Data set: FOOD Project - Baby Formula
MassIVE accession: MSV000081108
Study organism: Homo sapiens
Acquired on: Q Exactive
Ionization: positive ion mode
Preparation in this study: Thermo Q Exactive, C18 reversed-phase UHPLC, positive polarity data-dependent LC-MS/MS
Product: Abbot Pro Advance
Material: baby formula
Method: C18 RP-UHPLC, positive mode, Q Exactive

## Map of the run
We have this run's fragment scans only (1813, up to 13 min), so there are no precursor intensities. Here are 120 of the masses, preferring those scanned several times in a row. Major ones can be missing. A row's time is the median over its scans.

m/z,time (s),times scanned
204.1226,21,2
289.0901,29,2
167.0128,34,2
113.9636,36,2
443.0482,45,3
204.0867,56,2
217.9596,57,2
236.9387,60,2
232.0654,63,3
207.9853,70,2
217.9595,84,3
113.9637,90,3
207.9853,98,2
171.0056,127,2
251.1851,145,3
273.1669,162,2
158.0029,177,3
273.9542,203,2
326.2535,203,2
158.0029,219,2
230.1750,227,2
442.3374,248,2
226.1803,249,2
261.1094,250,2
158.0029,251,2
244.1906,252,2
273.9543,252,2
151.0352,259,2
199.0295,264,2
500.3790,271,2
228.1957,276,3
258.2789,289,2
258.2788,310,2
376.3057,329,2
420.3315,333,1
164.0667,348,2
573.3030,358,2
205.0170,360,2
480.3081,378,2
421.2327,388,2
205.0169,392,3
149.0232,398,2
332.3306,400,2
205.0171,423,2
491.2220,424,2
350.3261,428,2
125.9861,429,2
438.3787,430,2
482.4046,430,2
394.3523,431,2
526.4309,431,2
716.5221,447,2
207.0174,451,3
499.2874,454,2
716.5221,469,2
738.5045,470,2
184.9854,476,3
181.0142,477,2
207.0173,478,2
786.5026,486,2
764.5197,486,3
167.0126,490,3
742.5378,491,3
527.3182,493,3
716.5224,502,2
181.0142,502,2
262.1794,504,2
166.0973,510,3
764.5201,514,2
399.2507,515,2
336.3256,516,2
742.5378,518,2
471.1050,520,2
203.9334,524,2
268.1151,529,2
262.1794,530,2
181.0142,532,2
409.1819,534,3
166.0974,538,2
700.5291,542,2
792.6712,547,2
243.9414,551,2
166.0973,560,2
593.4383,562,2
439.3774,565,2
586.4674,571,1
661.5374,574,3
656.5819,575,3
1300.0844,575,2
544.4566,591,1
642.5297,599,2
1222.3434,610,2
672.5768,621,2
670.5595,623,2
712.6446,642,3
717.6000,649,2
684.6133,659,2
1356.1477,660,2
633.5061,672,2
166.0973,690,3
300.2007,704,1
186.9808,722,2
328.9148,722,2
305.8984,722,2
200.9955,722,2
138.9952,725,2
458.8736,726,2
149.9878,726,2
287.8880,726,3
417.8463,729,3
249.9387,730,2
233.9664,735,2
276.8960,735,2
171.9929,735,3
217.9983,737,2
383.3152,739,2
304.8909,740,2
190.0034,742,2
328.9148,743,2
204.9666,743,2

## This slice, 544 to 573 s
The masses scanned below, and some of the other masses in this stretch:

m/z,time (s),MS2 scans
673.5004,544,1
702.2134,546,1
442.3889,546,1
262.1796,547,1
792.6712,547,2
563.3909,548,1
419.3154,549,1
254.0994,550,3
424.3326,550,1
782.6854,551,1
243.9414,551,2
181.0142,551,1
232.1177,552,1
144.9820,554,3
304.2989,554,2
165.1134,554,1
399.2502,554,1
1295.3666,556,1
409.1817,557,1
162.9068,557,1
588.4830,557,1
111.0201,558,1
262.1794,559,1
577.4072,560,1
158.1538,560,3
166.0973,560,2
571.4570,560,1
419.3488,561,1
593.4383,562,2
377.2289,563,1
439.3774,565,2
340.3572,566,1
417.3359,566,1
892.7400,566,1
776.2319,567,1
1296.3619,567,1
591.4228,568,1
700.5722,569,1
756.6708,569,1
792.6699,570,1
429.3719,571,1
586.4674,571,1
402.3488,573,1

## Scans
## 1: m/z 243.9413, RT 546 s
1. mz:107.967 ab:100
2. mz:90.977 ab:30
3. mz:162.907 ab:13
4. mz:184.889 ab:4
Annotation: Reads as inorganic or metal-containing ion.

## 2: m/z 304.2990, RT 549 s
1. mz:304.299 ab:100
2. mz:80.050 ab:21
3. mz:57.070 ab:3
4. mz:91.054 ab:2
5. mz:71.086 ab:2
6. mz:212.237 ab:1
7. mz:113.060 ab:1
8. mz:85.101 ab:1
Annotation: Tentatively Benzododecinium, CCCCCCCCCCCC[N+](C)(C)Cc1ccccc1 or a related isomer (C21H38N, [M]+).
Assigned peaks:
  57.070 C4H9+
  71.086 C5H11+
  80.050 C5H6N+
  85.101 C6H13+
  91.054 C7H7+
  212.237 C14H30N+ (C7H8 lost)
  304.299 C21H38N+ precursor
Structure candidates for C21H38N [M]+, most likely first:
  Benzododecinium, CCCCCCCCCCCC[N+](C)(C)Cc1ccccc1, p=34%
  Cetylpyridinium, CCCCCCCCCCCCCCCC[n+]1ccccc1, p=6%
  none of these, p=60%

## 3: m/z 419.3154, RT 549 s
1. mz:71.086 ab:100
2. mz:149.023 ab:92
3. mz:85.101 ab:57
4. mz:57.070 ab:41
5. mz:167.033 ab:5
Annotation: Formula C26H42O4 ([M+H]+), rings plus double bonds: 6. No structure assigned.
Assigned peaks:
  57.070 C4H9+
  71.086 C5H11+
  85.101 C6H13+
  149.023 C8H5O3+
  167.033 C8H7O4+

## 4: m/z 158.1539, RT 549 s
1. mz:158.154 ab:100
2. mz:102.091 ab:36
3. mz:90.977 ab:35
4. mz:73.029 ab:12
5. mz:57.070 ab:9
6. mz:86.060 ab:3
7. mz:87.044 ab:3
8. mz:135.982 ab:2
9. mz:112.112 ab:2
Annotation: Best ion formula, uncertain: C9H20NO+.

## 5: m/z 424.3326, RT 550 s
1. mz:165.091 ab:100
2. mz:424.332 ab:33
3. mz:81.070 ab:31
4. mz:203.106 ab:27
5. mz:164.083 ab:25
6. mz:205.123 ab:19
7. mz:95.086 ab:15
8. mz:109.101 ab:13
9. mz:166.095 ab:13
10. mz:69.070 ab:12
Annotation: The ion is best explained as C29H44O2+.
Assigned peaks:
  69.070 C5H9+
  81.070 C6H9+
  95.086 C7H11+
  109.101 C8H13+
  164.083 C10H12O2+•
  165.091 C10H13O2+
  203.106 C13H15O2+
  205.123 C13H17O2+
  424.332 C29H44O2+ precursor

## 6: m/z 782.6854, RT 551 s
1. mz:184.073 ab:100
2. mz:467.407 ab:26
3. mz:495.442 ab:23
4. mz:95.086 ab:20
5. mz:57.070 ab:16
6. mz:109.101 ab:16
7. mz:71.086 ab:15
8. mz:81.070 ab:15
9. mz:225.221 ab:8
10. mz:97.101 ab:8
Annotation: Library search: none. No formula scored well. Low-mass fragments fit 109.101 C8H13+, 97.101 C7H13+, 95.086 C7H11+, 81.070 C6H9+, 71.086 C5H11+, 57.070 C4H9+.

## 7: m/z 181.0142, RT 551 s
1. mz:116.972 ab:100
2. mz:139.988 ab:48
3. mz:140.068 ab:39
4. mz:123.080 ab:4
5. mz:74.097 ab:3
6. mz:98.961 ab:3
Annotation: Reads as inorganic or metal-containing ion.

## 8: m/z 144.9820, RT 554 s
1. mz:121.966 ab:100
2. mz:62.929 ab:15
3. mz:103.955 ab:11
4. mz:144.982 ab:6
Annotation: Reads as inorganic or metal-containing ion.

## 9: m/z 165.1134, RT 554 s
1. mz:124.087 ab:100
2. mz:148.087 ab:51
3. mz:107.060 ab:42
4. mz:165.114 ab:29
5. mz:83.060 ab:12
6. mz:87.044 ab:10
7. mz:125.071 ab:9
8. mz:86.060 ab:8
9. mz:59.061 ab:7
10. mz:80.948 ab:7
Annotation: Composition C8H13N4+; not identified further.
Assigned peaks:
  59.061 C2H7N2+ (C6H6N2 lost)
  83.060 C4H7N2+ (C4H6N2 lost)
  107.060 C6H7N2+ (C2H6N2 lost)
  124.087 C6H10N3+ (C2H3N lost)
  148.087 C8H10N3+ (NH3 lost)
  165.114 C8H13N4+ precursor

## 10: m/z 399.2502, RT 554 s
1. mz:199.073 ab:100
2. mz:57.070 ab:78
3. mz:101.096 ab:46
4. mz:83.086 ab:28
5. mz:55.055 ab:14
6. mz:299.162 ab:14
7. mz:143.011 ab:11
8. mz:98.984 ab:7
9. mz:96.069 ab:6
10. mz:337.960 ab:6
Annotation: Likely Tri(butoxyethyl)phosphate, CCCCOCCOP(=O)(OCCOCCCC)OCCOCCCC (C18H39O7P, [M+H]+). Likely class: Organic phosphoric acids and derivatives.
Assigned peaks:
  55.055 C4H7+
  57.070 C4H9+ (piece *CCCC)
  83.086 C6H11+
  98.984 H4O4P+
  101.096 C6H13O+ (piece *CCOCCCC)
  143.011 C2H8O5P+
  199.073 C6H16O5P+
  299.162 C12H28O6P+ (piece *OP(=O)(OCCOCCCC)OCCOCCCC)
Structure candidates for C18H39O7P [M+H]+, most likely first:
  Tri(butoxyethyl)phosphate, CCCCOCCOP(=O)(OCCOCCCC)OCCOCCCC, p=79%
  none of these, p=21%

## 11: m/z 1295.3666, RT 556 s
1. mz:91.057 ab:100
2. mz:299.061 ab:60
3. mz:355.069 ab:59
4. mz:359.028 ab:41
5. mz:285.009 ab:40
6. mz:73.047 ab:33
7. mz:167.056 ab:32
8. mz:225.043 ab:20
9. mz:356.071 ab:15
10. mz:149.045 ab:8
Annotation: Reads as siloxane background ion.

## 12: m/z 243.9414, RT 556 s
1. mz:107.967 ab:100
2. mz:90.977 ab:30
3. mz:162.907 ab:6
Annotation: Reads as inorganic or metal-containing ion.

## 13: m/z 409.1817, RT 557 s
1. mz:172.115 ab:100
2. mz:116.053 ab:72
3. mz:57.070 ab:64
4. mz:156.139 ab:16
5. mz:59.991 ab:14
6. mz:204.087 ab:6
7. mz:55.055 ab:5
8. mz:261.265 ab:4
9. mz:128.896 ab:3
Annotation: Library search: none. No formula scored well. Low-mass fragments fit 156.139 C9H18NO+, 57.070 C4H9+.

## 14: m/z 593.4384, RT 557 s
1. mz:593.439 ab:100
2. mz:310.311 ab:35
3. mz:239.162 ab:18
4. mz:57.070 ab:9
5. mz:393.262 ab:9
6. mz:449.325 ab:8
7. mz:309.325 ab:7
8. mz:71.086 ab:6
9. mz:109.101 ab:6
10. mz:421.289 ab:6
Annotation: Composition C33H62NaO7+; not identified further. Likely class: Glycerolipids. A better scan would help confirm this.
Assigned peaks:
  57.070 C4H9+
  71.086 C5H11+
  109.101 C8H13+
  239.162 C12H24NaO3+
  393.262 C21H38NaO5+
  449.325 C25H46NaO5+ (C8H16O2 lost)
  593.439 C33H62NaO7+ precursor

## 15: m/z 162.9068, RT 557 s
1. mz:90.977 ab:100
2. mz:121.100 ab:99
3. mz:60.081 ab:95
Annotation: Reads as inorganic or metal-containing ion. A better scan would help confirm this.

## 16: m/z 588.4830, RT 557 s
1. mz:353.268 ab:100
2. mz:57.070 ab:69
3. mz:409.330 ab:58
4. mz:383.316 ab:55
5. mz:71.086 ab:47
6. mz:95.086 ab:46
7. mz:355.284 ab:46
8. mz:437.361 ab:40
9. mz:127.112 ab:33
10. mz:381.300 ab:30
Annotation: Composition C33H66NO7+; not identified further. Likely class: Glycerolipids.
Assigned peaks:
  57.070 C4H9+
  71.086 C5H11+
  95.086 C7H11+
  127.112 C8H15O+
  355.284 C21H39O4+
  383.316 C23H43O4+

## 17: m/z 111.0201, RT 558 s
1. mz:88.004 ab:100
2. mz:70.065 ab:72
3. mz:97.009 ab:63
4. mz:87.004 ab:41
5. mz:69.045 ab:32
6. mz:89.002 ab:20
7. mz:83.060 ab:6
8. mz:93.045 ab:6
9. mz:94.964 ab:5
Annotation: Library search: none. No formula scored well.

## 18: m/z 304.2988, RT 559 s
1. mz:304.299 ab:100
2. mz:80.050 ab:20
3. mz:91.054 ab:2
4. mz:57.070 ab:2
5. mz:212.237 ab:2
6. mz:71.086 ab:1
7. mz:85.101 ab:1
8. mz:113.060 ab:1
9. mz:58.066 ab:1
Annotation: Tentatively Benzododecinium, CCCCCCCCCCCC[N+](C)(C)Cc1ccccc1 or a related isomer (C21H38N, [M]+).
Assigned peaks:
  57.070 C4H9+
  71.086 C5H11+
  80.050 C5H6N+
  85.101 C6H13+
  91.054 C7H7+
  212.237 C14H30N+ (C7H8 lost)
  304.299 C21H38N+ precursor
Structure candidates for C21H38N [M]+, most likely first:
  Benzododecinium, CCCCCCCCCCCC[N+](C)(C)Cc1ccccc1, p=35%
  Cetylpyridinium, CCCCCCCCCCCCCCCC[n+]1ccccc1, p=6%
  none of these, p=59%

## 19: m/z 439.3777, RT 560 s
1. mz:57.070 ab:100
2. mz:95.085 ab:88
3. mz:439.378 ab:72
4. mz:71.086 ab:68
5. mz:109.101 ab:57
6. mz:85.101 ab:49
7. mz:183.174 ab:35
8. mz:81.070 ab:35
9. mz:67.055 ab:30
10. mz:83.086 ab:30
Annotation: Composition C27H51O4+; not identified further. Likely class: Glycerolipids.
Assigned peaks:
  57.070 C4H9+
  67.055 C5H7+
  71.086 C5H11+
  81.070 C6H9+
  83.086 C6H11+
  85.101 C6H13+
  95.085 C7H11+
  109.101 C8H13+
  183.174 C12H23O+
  439.378 C27H51O4+ precursor

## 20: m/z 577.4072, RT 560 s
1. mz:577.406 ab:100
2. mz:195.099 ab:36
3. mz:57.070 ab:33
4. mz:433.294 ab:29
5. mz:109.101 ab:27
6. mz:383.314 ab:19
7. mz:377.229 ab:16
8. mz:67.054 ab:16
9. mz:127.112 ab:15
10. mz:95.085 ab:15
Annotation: Best ion formula, uncertain: C32H58NaO7+.
Assigned peaks:
  57.070 C4H9+
  67.054 C5H7+
  95.085 C7H11+
  109.101 C8H13+
  127.112 C8H15O+
  195.099 C9H16NaO3+
  377.229 C20H34NaO5+
  433.294 C24H42NaO5+ (C8H16O2 lost)
  577.406 C32H58NaO7+ precursor

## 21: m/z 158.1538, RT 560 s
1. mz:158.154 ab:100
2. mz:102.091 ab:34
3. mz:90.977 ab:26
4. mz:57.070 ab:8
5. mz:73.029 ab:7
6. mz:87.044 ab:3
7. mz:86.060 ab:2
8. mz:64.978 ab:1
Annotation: Best ion formula, uncertain: C9H20NO+.
Assigned peaks:
  57.070 C4H9+ (C5H11NO lost)
  86.060 C4H8NO+ (C5H12 lost)
  102.091 C5H12NO+ (C4H8 lost)
  158.154 C9H20NO+ precursor

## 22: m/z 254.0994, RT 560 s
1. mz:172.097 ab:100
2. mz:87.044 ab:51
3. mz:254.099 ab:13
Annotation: [M+Na]+ of C10H17NO5; best candidate, uncertain: 2-[acetyl(2-acetyloxyethyl)amino]ethyl acetate, CC(=O)OCCN(CCOC(C)=O)C(C)=O. Likely class: Carboxylic acids and derivatives.
Assigned peaks:
  87.044 C4H7O2+ (C6H10NNaO3 lost)
  172.097 C8H14NO3+ (C2H3NaO2 lost)
  254.099 C10H17NNaO5+ precursor
Structure candidates for C10H17NO5 [M+Na]+, most likely first:
  2-[acetyl(2-acetyloxyethyl)amino]ethyl acetate, CC(=O)OCCN(CCOC(C)=O)C(C)=O, p=65%
  none of these, p=35%

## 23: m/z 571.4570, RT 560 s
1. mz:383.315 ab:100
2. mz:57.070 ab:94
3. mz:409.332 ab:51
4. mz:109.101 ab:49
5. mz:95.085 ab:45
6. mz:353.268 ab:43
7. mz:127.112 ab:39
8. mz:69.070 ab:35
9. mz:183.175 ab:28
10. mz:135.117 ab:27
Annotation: Best ion formula, uncertain: C33H63O7+.
Assigned peaks:
  57.070 C4H9+
  69.070 C5H9+
  95.085 C7H11+
  109.101 C8H13+
  127.112 C8H15O+
  135.117 C10H15+
  183.175 C12H23O+
  353.268 C21H37O4+
  383.315 C23H43O4+ (C10H20O3 lost)
  409.332 C25H45O4+ (C8H18O3 lost)

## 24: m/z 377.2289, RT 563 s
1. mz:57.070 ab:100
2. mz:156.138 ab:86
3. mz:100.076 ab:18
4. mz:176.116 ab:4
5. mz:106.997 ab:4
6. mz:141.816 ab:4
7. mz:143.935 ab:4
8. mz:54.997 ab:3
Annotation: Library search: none. Formula candidates: C17H33N2O7+, score 0.12. Low-mass fragments fit 156.138 C9H18NO+, 57.070 C4H9+.

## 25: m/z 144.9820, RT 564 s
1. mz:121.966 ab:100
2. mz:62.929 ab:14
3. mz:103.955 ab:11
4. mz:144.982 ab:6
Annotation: Reads as inorganic or metal-containing ion.

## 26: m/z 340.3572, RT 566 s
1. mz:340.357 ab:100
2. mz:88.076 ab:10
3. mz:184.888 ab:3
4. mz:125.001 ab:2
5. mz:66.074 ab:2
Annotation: Best ion formula, uncertain: C22H46NO+.
Assigned peaks:
  88.076 C4H10NO+
  340.357 C22H46NO+ precursor
Structure candidates for C22H45NO [M+H]+, most likely first:
  Docosanamide, CCCCCCCCCCCCCCCCCCCCCC(N)=O, p=24%
  4-octadecylmorpholine, CCCCCCCCCCCCCCCCCCN1CCOCC1, p=6%
  none of these, p=70%

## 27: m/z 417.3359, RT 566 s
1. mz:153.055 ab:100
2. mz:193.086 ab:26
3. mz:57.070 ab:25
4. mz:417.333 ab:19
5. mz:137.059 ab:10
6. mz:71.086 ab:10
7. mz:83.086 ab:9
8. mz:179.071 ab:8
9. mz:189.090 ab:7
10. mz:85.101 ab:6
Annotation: Composition C27H45O3+; not identified further.
Assigned peaks:
  57.070 C4H9+
  71.086 C5H11+
  83.086 C6H11+
  85.101 C6H13+
  137.059 C8H9O2+
  153.055 C8H9O3+
  179.071 C10H11O3+
  189.090 C12H13O2+
  193.086 C11H13O3+
  417.333 C27H45O3+ precursor

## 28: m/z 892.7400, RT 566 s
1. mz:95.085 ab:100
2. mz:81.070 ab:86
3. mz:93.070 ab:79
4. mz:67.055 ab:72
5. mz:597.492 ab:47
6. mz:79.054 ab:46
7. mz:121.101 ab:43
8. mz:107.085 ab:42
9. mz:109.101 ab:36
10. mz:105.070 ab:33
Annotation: Level 3: TG 54:8 | C57H94O6 | [M+NH4]+.
Assigned peaks:
  67.055 C5H7+
  79.054 C6H7+
  81.070 C6H9+
  93.070 C7H9+
  95.085 C7H11+
  105.070 C8H9+
  107.085 C8H11+
  109.101 C8H13+
  121.101 C9H13+

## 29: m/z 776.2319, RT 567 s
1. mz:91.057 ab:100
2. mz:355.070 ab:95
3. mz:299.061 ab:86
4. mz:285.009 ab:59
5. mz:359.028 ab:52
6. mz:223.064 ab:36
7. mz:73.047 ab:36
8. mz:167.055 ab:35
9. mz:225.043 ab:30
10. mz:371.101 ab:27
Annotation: Reads as siloxane background ion.

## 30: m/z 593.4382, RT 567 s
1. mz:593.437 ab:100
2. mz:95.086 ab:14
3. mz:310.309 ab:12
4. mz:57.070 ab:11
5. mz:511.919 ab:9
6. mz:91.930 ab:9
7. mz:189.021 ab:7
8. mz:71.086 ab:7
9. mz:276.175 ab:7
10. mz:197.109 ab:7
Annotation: Composition C33H62NaO7+; not identified further. A better scan would help confirm this.

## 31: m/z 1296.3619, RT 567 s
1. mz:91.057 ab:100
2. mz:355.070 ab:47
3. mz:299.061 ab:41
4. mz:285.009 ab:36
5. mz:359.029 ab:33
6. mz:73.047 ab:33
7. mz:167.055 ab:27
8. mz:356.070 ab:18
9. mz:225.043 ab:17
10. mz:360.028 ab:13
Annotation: Reads as siloxane background ion.

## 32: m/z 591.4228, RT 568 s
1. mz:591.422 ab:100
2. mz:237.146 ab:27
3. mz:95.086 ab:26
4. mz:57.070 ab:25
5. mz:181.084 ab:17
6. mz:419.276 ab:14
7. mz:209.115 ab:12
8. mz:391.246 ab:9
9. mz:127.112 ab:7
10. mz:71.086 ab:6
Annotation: Best ion formula, uncertain: C33H60NaO7+.
Assigned peaks:
  57.070 C4H9+
  71.086 C5H11+
  95.086 C7H11+
  127.112 C8H15O+
  181.084 C8H14NaO3+
  209.115 C10H18NaO3+
  237.146 C12H22NaO3+
  391.246 C21H36NaO5+
  419.276 C23H40NaO5+ (C10H20O2 lost)
  591.422 C33H60NaO7+ precursor

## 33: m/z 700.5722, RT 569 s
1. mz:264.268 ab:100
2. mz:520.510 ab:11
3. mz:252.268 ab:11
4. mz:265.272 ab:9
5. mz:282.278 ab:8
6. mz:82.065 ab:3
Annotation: Level 3: HexCer 18:1;O2/16:0 | C40H77NO8 | [M+H]+.
Assigned peaks:
  252.268 C17H34N+
  264.268 C18H34N+
  282.278 C18H36NO+
  520.510 C34H66NO2+ (C6H12O6 lost)

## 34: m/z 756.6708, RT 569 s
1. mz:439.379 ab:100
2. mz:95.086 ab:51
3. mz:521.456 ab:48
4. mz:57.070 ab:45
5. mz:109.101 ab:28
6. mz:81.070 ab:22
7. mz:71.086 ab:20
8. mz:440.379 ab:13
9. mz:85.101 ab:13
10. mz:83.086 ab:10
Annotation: Best ion formula, uncertain: C45H90NO7+.
Assigned peaks:
  57.070 C4H9+
  71.086 C5H11+
  81.070 C6H9+
  83.086 C6H11+
  85.101 C6H13+
  95.086 C7H11+
  109.101 C8H13+
  439.379 C27H51O4+

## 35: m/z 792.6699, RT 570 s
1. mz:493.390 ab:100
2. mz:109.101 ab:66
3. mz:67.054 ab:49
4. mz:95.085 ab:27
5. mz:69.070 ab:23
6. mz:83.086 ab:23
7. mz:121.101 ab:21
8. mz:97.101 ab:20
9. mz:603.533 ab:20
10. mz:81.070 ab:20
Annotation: Best ion formula, uncertain: C48H90NO7+.
Assigned peaks:
  67.054 C5H7+
  69.070 C5H9+
  81.070 C6H9+
  83.086 C6H11+
  95.085 C7H11+
  97.101 C7H13+
  109.101 C8H13+
  121.101 C9H13+
  493.390 C30H53O5+
  603.533 C39H71O4+ (C9H19NO3 lost)

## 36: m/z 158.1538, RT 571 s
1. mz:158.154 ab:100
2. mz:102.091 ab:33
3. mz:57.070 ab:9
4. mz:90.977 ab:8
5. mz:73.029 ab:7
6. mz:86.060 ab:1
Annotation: Best ion formula, uncertain: C9H20NO+.
Assigned peaks:
  57.070 C4H9+ (C5H11NO lost)
  102.091 C5H12NO+ (C4H8 lost)
  158.154 C9H20NO+ precursor

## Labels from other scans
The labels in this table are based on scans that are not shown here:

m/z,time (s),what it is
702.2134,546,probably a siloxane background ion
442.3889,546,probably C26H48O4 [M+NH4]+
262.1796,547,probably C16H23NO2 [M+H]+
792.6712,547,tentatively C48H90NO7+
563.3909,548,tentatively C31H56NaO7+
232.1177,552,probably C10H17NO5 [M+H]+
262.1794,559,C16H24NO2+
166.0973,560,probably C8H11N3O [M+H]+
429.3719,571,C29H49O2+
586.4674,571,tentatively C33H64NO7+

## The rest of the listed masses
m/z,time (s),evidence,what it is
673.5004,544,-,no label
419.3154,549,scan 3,probably C26H42O4 [M+H]+
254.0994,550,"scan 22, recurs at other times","tentatively 2-[acetyl(2-acetyloxyethyl)amino]ethyl acetate, C10H17NO5 [M+Na]+, usually a lab contaminant (perhaps background, or a peak's tail)"
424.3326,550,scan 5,C29H44O2+
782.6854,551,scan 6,no label
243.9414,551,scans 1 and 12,probably an inorganic or metal-containing ion
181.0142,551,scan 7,probably an inorganic or metal-containing ion
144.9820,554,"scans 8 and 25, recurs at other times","probably an inorganic or metal-containing ion (perhaps background, or a peak's tail)"
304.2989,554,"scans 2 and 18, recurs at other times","tentatively Benzododecinium or an isomer, C21H38N [M]+, usually a lab contaminant (perhaps background, or a peak's tail)"
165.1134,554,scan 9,C8H13N4+
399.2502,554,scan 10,"likely Tri(butoxyethyl)phosphate, C18H39O7P [M+H]+, usually a lab contaminant"
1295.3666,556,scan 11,probably a siloxane background ion
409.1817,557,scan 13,no label
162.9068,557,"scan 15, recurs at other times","probably an inorganic or metal-containing ion (perhaps background, or a peak's tail)"
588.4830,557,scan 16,C33H66NO7+
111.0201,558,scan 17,no label
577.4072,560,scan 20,tentatively C32H58NaO7+
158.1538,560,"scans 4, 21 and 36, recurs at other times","tentatively C9H20NO+ (perhaps background, or a peak's tail)"
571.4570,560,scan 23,tentatively C33H63O7+
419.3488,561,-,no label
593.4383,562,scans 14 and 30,probably C33H62NaO7+
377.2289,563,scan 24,no label
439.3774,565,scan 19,C27H51O4+
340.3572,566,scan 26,tentatively C22H46NO+
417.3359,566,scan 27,C27H45O3+
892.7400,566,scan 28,"TG 54:8, C57H94O6 [M+NH4]+"
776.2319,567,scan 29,probably a siloxane background ion
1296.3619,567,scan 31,probably a siloxane background ion
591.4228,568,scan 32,tentatively C33H60NaO7+
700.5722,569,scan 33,"HexCer 18:1;O2/16:0, C40H77NO8 [M+H]+"
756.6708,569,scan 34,tentatively C45H90NO7+
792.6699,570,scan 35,tentatively C48H90NO7+
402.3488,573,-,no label